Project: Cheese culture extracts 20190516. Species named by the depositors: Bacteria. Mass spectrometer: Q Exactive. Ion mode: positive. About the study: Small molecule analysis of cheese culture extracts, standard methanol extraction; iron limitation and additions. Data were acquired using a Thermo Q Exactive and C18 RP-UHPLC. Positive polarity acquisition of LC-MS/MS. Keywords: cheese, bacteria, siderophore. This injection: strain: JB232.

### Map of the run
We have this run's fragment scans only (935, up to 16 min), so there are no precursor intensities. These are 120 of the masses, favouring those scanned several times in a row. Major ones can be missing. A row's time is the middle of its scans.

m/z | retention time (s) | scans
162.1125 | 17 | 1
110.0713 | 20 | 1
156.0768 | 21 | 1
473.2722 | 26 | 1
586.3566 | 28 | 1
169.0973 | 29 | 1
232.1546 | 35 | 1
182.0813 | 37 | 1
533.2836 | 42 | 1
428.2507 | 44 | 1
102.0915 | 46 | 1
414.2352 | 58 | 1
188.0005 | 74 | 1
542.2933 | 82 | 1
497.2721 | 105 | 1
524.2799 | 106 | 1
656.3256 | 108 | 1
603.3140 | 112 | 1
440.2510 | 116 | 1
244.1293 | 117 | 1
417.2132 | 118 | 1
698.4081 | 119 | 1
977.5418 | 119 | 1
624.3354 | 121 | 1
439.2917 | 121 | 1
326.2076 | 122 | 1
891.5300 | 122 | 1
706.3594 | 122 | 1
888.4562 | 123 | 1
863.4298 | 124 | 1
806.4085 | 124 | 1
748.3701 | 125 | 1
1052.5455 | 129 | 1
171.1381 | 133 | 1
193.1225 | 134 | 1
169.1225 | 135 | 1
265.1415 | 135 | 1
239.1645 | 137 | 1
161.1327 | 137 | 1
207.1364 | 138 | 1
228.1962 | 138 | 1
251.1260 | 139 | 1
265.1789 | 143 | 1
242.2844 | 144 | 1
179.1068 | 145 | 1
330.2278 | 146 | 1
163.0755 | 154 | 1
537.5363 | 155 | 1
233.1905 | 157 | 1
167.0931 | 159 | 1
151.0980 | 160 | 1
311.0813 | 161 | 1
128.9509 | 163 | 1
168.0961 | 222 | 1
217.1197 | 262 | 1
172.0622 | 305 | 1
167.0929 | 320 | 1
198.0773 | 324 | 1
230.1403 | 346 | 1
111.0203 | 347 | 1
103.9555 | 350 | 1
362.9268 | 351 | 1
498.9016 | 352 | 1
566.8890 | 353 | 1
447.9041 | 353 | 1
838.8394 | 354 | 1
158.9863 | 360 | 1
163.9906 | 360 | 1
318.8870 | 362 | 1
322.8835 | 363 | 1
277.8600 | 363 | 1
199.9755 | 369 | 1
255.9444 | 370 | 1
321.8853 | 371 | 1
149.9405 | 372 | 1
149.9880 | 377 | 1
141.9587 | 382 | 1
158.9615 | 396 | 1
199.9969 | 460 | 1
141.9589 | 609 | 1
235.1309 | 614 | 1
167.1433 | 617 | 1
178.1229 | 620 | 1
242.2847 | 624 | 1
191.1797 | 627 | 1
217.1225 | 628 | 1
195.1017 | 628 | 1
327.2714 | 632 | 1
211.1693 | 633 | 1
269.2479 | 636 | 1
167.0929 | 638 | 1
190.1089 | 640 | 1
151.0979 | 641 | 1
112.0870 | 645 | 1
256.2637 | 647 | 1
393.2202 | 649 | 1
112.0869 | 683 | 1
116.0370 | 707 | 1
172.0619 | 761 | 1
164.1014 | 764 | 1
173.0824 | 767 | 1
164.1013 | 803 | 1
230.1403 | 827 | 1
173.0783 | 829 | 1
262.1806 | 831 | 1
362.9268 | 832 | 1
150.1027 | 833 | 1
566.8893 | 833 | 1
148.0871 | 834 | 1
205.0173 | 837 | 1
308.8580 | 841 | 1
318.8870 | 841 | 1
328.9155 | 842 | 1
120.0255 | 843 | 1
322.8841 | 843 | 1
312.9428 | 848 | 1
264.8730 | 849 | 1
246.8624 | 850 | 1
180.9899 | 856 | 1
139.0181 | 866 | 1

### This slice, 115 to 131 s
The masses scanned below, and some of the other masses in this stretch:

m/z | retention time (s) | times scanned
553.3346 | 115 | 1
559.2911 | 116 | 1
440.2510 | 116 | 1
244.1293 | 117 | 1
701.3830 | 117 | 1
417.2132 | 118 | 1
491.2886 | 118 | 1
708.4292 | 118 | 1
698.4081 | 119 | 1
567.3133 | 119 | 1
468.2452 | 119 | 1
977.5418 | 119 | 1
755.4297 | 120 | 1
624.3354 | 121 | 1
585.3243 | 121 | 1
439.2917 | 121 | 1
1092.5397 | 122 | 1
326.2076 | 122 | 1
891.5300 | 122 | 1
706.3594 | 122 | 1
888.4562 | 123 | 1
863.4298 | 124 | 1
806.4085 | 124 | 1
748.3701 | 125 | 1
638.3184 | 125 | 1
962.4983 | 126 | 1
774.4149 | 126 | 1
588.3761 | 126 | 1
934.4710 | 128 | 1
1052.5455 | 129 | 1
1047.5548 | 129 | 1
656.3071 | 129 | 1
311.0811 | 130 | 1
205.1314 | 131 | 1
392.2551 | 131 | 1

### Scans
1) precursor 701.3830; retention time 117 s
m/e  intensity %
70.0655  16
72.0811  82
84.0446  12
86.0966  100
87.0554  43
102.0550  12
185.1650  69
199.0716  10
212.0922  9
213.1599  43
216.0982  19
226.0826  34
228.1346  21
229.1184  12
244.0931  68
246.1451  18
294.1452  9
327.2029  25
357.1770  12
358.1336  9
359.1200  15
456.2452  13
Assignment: Fragments: 244.0931 C9H14N3O5+, 185.1650 C10H21N2O+, 86.0966 C5H12N+, 72.0811 C4H10N+. Ion C30H53N8O11+, likely [M+H]+ of C30H52N8O11; structure open. Likely class: Carboxylic acids and derivatives.

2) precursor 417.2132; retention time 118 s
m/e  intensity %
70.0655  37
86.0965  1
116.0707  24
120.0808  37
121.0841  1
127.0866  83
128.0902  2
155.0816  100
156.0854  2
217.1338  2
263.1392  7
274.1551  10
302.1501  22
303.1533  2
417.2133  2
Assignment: Ion C21H29N4O5+, likely [M+H]+ of C21H28N4O5; structure open. Likely class: Polypeptides.
Candidates for C21H28N4O5 [M+H]+, with the chance of each:
- NCC(=O)N1CCCC1C(=O)NC(Cc1ccccc1)C(=O)N1CCCC1C(=O)O (in silico) (0.21)
- other (0.79)

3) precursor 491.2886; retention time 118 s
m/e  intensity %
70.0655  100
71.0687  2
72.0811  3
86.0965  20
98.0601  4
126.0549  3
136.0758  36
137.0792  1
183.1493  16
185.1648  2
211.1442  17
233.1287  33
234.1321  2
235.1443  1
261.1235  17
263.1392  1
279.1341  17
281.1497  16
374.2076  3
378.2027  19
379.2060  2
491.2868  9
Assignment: Fragment formulas: 136.0758 C8H10NO+, 70.0655 C4H8N+. Ion C25H39N4O6+, likely [M+H]+ of C25H38N4O6; structure open. Likely class: Polypeptides.
Candidates for C25H38N4O6 [M+H]+, with the chance of each:
- CCC(C)C(N)C(=O)N1CCCC1C(=O)NC(Cc1ccc(O)cc1)C(=O)NC(C(=O)O)C(C)C (in silico) (0.22)
- other (0.78)

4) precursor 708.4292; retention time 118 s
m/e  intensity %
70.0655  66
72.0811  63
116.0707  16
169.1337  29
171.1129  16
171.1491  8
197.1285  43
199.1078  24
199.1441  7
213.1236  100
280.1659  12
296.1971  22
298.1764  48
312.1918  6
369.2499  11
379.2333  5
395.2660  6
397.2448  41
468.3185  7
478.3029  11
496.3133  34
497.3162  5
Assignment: Peaks explained: 496.3133 C24H42N5O6+, 298.1764 C14H24N3O4+, 213.1236 C10H17N2O3+, 197.1285 C10H17N2O2+, 72.0811 C4H10N+, 70.0655 C4H8N+. Tentatively CC(C)C(NC(=O)C(NC(=O)C1CCCN1C(=O)C(N)C(C)O)C(C)C)C(=O)NC(C(=O)N1CCCC1C(=O)N1CCCC1C(=O)O)C(C)C or a related isomer (C34H57N7O9, [M+H]+). Likely class: Polypeptides.

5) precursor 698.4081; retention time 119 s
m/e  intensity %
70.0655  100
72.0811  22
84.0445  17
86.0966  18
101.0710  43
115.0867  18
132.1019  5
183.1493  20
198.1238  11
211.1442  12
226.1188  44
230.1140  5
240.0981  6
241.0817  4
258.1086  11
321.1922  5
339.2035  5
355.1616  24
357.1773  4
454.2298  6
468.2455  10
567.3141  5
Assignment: Ion C32H56N7O10+, likely [M+H]+ of C32H55N7O10; structure open. Likely class: Carboxylic acids and derivatives.

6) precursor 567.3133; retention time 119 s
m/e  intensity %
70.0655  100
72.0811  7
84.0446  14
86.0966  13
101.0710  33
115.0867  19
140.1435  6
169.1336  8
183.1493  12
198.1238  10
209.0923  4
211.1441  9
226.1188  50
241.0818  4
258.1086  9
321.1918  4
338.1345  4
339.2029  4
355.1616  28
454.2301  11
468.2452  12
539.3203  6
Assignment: Fragments: 355.1616 C15H23N4O6+, 226.1188 C10H16N3O3+, 115.0867 C5H11N2O+, 101.0710 C4H9N2O+, 84.0446 C4H6NO+, 70.0655 C4H8N+. Ion C26H43N6O8+, likely [M+H]+ of C26H42N6O8; structure open. Likely class: Carboxylic acids and derivatives.

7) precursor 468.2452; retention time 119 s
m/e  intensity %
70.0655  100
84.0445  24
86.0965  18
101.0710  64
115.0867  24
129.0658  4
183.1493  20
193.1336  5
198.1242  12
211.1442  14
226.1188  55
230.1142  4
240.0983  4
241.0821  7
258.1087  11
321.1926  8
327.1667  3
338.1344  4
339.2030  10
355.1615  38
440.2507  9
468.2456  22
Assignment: Ion C21H34N5O7+, likely [M+H]+ of C21H33N5O7; structure open. Likely class: Carboxylic acids and derivatives.

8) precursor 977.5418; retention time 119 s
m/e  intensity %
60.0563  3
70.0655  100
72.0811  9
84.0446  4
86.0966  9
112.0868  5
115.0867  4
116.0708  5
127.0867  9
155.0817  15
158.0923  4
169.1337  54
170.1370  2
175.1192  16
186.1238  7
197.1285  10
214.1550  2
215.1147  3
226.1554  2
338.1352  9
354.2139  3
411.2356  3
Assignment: Fragment formulas: 197.1285 C10H17N2O2+, 175.1192 C6H15N4O2+, 169.1337 C9H17N2O+, 155.0817 C7H11N2O2+, 86.0966 C5H12N+, 70.0655 C4H8N+. Tentative composition C44H73N12O13+.

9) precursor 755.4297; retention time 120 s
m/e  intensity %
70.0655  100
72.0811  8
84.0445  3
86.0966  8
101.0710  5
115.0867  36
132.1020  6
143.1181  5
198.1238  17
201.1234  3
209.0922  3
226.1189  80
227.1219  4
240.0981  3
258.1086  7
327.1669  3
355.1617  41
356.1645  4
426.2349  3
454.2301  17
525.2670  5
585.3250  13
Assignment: Ion C34H59N8O11+, likely [M+H]+ of C34H58N8O11; structure open.

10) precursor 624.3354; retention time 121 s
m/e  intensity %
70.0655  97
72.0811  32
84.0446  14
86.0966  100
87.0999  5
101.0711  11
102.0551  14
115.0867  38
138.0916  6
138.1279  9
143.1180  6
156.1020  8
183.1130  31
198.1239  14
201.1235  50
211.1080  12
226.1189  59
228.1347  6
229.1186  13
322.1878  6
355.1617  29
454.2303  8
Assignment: Ion C28H46N7O9+, likely [M+H]+ of C28H45N7O9; structure open. Likely class: Carboxylic acids and derivatives.
Candidates for C28H45N7O9 [M+H]+, with the chance of each:
- CCC(C)C1NC(=O)CNC(=O)C(C(C)C)NC(=O)C(CCC(=O)O)NC(=O)C(CCC(N)=O)NC(=O)C2CCCN2C1=O (in silico) (0.12)
- other (0.88)

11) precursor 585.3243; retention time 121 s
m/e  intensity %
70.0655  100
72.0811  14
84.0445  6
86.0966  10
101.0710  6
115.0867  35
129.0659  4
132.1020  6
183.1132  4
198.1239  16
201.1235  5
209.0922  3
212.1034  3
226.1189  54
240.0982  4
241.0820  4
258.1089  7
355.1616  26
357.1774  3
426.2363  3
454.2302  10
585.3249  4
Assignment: Ion C26H45N6O9+, likely [M+H]+ of C26H44N6O9; structure open.

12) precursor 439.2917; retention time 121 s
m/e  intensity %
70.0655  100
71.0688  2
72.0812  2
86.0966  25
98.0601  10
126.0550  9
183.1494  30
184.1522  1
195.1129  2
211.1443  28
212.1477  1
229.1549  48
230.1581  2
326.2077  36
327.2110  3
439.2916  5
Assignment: Ion C22H39N4O5+, likely [M+H]+ of C22H38N4O5; structure open. Likely class: Polypeptides.
Candidates for C22H38N4O5 [M+H]+, with the chance of each:
- CC(C)CC(N)C(=O)N1CCCC1C(=O)N1CCCC1C(=O)NC(CC(C)C)C(=O)O (0.04)
- CCC(C)C(NC(=O)C1CCCN1C(=O)C1CCCN1C(=O)C(N)CC(C)C)C(=O)O (in silico) (0.04)
- CCC(C)C(N)C(=O)N1CCCC1C(=O)N1CCCC1C(=O)NC(C(=O)O)C(C)CC (in silico) (0.03)
- CCC(C)C(N)C(=O)N1CCCC1C(=O)N1CCCC1C(=O)NC(CC(C)C)C(=O)O (in silico) (0.03)
- other (0.86)

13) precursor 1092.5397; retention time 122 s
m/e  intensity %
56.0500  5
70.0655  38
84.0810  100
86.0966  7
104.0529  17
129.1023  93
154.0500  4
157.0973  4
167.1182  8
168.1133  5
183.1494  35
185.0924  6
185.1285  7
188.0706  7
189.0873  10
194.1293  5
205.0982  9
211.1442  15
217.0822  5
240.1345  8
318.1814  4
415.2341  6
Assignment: Assigned ions: 129.1023 C6H13N2O+, 84.0810 C5H10N+. Tentative composition C49H78N11O15S+.

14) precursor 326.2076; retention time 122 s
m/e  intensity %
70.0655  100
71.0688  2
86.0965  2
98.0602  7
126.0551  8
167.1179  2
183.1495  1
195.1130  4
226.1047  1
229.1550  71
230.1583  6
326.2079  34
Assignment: Composition C16H28N3O4+; not identified further. Likely class: Polypeptides.

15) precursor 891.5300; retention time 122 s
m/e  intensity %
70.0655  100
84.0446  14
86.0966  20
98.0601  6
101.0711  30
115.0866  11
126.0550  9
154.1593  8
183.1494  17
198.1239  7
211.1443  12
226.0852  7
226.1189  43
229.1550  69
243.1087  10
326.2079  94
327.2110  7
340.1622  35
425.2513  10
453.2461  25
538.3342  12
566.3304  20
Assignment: Tentatively CCC(C)C(NC(=O)C(CC(N)=O)NC(=O)C(CCC(N)=O)NC(=O)C1CCCN1C(=O)C(N)CC(C)C)C(=O)N1CCCC1C(=O)N1CCCC1C(=O)NC(CC(C)C)C(=O)O or a related isomer (C42H70N10O11, [M+H]+).
Candidates for C42H70N10O11 [M+H]+, with the chance of each:
- CCC(C)C(NC(=O)C(CC(N)=O)NC(=O)C(CCC(N)=O)NC(=O)C1CCCN1C(=O)C(N)CC(C)C)C(=O)N1CCCC1C(=O)N1CCCC1C(=O)NC(CC(C)C)C(=O)O (0.35)
- other (0.65)

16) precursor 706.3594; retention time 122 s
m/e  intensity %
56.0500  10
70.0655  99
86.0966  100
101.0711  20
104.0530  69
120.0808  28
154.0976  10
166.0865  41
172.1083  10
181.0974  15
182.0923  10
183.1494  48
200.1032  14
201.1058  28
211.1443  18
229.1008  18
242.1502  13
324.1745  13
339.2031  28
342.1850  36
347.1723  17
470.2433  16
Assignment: Fragments: 201.1058 C9H17N2OS+, 183.1494 C10H19N2O+, 120.0808 C8H10N+, 104.0530 C4H10NS+, 86.0966 C5H12N+, 70.0655 C4H8N+. [M+H]+ of C33H51N7O8S; probably CCC(C)C(NC(=O)C1CCCN1C(=O)C(N)CCSC)C(=O)NC(CCC(N)=O)C(=O)NC(C)C(=O)NC(Cc1ccccc1)C(=O)O or a near isomer. Likely class: Polypeptides.

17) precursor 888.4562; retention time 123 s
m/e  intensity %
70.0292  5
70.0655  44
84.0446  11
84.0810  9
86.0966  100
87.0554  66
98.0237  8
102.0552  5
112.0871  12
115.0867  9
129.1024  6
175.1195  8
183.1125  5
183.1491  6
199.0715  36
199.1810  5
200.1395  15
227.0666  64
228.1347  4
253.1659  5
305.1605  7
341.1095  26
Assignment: Small ions: 112.0871 C5H10N3+, 87.0554 C3H7N2O+, 86.0966 C5H12N+, 84.0446 C4H6NO+, 70.0655 C4H8N+. Commonly read as 86.0966 (leucine or isoleucine immonium), 70.0655 (proline immonium), though other structures fit. No formula scored well. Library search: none.

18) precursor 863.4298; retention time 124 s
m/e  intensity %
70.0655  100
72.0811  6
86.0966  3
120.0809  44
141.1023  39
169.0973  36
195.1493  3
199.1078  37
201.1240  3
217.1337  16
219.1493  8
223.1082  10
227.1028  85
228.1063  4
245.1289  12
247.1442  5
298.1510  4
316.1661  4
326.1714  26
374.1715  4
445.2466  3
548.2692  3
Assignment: Peaks explained: 227.1028 C10H15N2O4+, 141.1023 C7H13N2O+, 120.0809 C8H10N+, 70.0655 C4H8N+. Ion C43H59N8O11+, likely [M+H]+ of C43H58N8O11; structure open. Likely class: Polypeptides.

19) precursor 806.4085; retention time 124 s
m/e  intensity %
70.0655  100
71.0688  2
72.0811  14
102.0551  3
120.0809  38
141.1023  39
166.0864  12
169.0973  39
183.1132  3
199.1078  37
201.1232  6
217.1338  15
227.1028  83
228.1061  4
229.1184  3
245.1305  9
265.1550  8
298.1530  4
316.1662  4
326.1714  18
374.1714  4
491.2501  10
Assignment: Fragments: 227.1028 C10H15N2O4+, 169.0973 C8H13N2O2+, 70.0655 C4H8N+. Tentatively CC(N)C(=O)N1CCCC1C(=O)NC(Cc1ccccc1)C(=O)N1CCCC1C(=O)NC(CCC(=O)O)C(=O)NC(C(=O)NC(Cc1ccccc1)C(=O)O)C(C)C or a related isomer (C41H55N7O10, [M+H]+). Likely class: Carboxylic acids and derivatives.

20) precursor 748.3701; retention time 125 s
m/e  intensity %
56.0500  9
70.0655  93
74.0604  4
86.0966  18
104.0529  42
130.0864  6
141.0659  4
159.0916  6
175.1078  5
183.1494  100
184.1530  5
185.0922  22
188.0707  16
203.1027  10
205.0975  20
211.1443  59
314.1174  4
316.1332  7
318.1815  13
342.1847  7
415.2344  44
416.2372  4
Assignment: Tentatively CSCCC(NC(=O)C(NC(=O)C(N)C(C)O)C(C)O)C(=O)N1CCCC1C(=O)NC(CC(C)C)C(=O)NC(Cc1c[nH]c2ccccc12)C(=O)O or a related isomer (C35H53N7O9S, [M+H]+). Likely class: Carboxylic acids and derivatives.
Candidates for C35H53N7O9S [M+H]+, with the chance of each:
- CSCCC(NC(=O)C(NC(=O)C(N)C(C)O)C(C)O)C(=O)N1CCCC1C(=O)NC(CC(C)C)C(=O)NC(Cc1c[nH]c2ccccc12)C(=O)O (0.33)
- other (0.67)

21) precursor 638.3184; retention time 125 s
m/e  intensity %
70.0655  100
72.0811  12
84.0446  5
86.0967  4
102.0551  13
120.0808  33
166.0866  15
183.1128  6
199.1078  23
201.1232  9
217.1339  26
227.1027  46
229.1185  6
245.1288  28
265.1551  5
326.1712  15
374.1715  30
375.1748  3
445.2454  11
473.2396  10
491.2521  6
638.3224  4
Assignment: Ion C33H44N5O8+, likely [M+H]+ of C33H43N5O8; structure open.
Candidates for C33H43N5O8 [M+H]+, with the chance of each:
- CC(C)C(NC(=O)C(CCC(=O)O)NC(=O)C1CCCN1C(=O)C(N)Cc1ccccc1)C(=O)NC(Cc1ccccc1)C(=O)O (in silico) (0.19)
- other (0.81)

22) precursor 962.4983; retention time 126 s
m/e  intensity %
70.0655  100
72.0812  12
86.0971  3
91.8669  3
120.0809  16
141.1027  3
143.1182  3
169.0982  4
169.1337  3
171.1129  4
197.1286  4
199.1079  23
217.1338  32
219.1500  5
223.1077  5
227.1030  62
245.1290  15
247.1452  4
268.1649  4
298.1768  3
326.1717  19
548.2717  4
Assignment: Ion C48H68N9O12+, likely [M+H]+ of C48H67N9O12; structure open.
Candidates for C48H67N9O12 [M+H]+, with the chance of each:
- CC(NC(=O)C(N)C(C)C)C(=O)N1CCCC1C(=O)NC(Cc1ccccc1)C(=O)N1CCCC1C(=O)NC(CCC(=O)O)C(=O)NC(C(=O)NC(Cc1ccccc1)C(=O)NCC(=O)O)C(C)C (in silico) (0.10)
- other (0.90)

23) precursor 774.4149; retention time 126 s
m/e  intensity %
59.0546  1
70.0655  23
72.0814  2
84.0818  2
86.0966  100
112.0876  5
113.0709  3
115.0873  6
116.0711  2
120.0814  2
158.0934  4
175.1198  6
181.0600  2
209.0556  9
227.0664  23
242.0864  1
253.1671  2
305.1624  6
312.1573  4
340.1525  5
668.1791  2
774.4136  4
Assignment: Tentative composition C36H56N9O10+.

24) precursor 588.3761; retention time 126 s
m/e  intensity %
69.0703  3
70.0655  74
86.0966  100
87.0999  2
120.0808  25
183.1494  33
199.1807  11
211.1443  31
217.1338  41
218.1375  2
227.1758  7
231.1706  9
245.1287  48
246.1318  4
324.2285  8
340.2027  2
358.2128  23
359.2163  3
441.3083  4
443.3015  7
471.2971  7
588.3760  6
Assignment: Tentatively CCC(C)C(NC(=O)C1CCCN1C(=O)C(N)Cc1ccccc1)C(=O)NC(CC(C)C)C(=O)NC(C(=O)O)C(C)C or a related isomer (C31H49N5O6, [M+H]+). Likely class: Polypeptides.

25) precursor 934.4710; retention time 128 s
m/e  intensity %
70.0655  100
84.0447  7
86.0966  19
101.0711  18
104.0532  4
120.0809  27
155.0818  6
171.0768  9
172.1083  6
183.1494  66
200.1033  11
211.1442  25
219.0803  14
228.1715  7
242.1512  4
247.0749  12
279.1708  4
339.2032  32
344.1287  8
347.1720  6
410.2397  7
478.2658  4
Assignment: Tentatively CCC(C)C(NC(=O)C1CCCN1C(=O)C(CCSC)NC(=O)C(N)CC(=O)O)C(=O)NC(CCC(N)=O)C(=O)NC(C)C(=O)NC(Cc1ccccc1)C(=O)NC(CC(C)C)C(=O)O or a related isomer (C43H67N9O12S, [M+H]+).

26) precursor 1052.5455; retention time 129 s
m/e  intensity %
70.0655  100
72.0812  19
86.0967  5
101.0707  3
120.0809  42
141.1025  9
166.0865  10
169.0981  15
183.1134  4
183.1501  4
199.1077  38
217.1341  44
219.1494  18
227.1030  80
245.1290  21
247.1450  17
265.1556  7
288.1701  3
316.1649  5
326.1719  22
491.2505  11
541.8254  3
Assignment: Assigned product ions: 227.1030 C10H15N2O4+, 217.1341 C13H17N2O+, 120.0809 C8H10N+, 70.0655 C4H8N+. Tentatively CC(NC(=O)C(NC(=O)C(N)Cc1ccccc1)C(C)C)C(=O)N1CCCC1C(=O)NC(Cc1ccccc1)C(=O)N1CCCC1C(=O)NC(CCC(=O)O)C(=O)NC(C(=O)NC(Cc1ccccc1)C(=O)O)C(C)C or a related isomer (C55H73N9O12, [M+H]+). Likely class: Carboxylic acids and derivatives.

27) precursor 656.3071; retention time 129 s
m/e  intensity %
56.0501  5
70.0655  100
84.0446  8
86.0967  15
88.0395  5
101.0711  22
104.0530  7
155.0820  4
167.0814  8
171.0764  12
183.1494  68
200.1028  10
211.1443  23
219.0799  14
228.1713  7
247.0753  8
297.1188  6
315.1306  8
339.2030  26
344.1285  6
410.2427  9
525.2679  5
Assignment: Small ions: 171.0764 C7H11N2O3+, 101.0711 C4H9N2O+, 86.0967 C5H12N+, 84.0446 C4H6NO+, 70.0655 C4H8N+. Commonly read as 86.0967 (leucine or isoleucine immonium), 70.0655 (proline immonium), though other structures fit. No formula scored well. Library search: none.

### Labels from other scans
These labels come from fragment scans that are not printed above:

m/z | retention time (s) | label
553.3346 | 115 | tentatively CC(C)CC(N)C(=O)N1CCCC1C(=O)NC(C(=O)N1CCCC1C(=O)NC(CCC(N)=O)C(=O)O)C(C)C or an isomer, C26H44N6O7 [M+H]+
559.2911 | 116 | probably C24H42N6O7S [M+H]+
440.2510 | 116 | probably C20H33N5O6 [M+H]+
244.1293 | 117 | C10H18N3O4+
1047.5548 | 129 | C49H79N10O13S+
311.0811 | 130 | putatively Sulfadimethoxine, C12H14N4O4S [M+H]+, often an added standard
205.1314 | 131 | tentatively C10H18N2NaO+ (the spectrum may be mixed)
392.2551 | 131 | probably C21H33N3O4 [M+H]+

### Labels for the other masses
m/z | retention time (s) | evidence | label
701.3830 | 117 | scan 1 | probably C30H52N8O11 [M+H]+
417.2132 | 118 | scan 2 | probably C21H28N4O5 [M+H]+
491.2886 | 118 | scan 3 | probably C25H38N4O6 [M+H]+
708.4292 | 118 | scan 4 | tentatively CC(C)C(NC(=O)C(NC(=O)C1CCCN1C(=O)C(N)C(C)O)C(C)C)C(=O)NC(C(=O)N1CCCC1C(=O)N1CCCC1C(=O)O)C(C)C or an isomer, C34H57N7O9 [M+H]+
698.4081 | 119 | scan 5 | probably C32H55N7O10 [M+H]+
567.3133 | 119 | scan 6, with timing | probably [M+H-H2O]+ of the molecule that gives 585.3243 (C26H44N6O9)
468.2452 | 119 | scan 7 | probably C21H33N5O7 [M+H]+
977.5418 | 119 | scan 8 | tentatively C44H73N12O13+
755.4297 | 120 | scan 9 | probably C34H58N8O11 [M+H]+
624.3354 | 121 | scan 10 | probably C28H45N7O9 [M+H]+
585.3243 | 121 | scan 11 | probably C26H44N6O9 [M+H]+
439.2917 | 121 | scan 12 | probably C22H38N4O5 [M+H]+
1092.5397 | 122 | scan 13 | tentatively C49H78N11O15S+
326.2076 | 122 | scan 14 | C16H28N3O4+
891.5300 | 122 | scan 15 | tentatively CCC(C)C(NC(=O)C(CC(N)=O)NC(=O)C(CCC(N)=O)NC(=O)C1CCCN1C(=O)C(N)CC(C)C)C(=O)N1CCCC1C(=O)N1CCCC1C(=O)NC(CC(C)C)C(=O)O or an isomer, C42H70N10O11 [M+H]+
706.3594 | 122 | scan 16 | likely CCC(C)C(NC(=O)C1CCCN1C(=O)C(N)CCSC)C(=O)NC(CCC(N)=O)C(=O)NC(C)C(=O)NC(Cc1ccccc1)C(=O)O or an isomer, C33H51N7O8S [M+H]+
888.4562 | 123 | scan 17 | unknown
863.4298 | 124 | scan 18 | probably C43H58N8O11 [M+H]+
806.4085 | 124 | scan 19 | tentatively CC(N)C(=O)N1CCCC1C(=O)NC(Cc1ccccc1)C(=O)N1CCCC1C(=O)NC(CCC(=O)O)C(=O)NC(C(=O)NC(Cc1ccccc1)C(=O)O)C(C)C or an isomer, C41H55N7O10 [M+H]+
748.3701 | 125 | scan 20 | tentatively CSCCC(NC(=O)C(NC(=O)C(N)C(C)O)C(C)O)C(=O)N1CCCC1C(=O)NC(CC(C)C)C(=O)NC(Cc1c[nH]c2ccccc12)C(=O)O or an isomer, C35H53N7O9S [M+H]+
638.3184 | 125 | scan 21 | probably C33H43N5O8 [M+H]+
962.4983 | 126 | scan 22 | probably C48H67N9O12 [M+H]+
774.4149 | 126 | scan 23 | tentatively C36H56N9O10+
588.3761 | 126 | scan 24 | tentatively CCC(C)C(NC(=O)C1CCCN1C(=O)C(N)Cc1ccccc1)C(=O)NC(CC(C)C)C(=O)NC(C(=O)O)C(C)C or an isomer, C31H49N5O6 [M+H]+
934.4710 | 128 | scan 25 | tentatively CCC(C)C(NC(=O)C1CCCN1C(=O)C(CCSC)NC(=O)C(N)CC(=O)O)C(=O)NC(CCC(N)=O)C(=O)NC(C)C(=O)NC(Cc1ccccc1)C(=O)NC(CC(C)C)C(=O)O or an isomer, C43H67N9O12S [M+H]+
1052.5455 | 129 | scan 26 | tentatively CC(NC(=O)C(NC(=O)C(N)Cc1ccccc1)C(C)C)C(=O)N1CCCC1C(=O)NC(Cc1ccccc1)C(=O)N1CCCC1C(=O)NC(CCC(=O)O)C(=O)NC(C(=O)NC(Cc1ccccc1)C(=O)O)C(C)C or an isomer, C55H73N9O12 [M+H]+
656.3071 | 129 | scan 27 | unknown

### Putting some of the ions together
- At 121 s, 2 masses probably come from one molecule, C26H44N6O9: 585.3243 [M+H]+ and 567.3133 [M+H-H2O]+.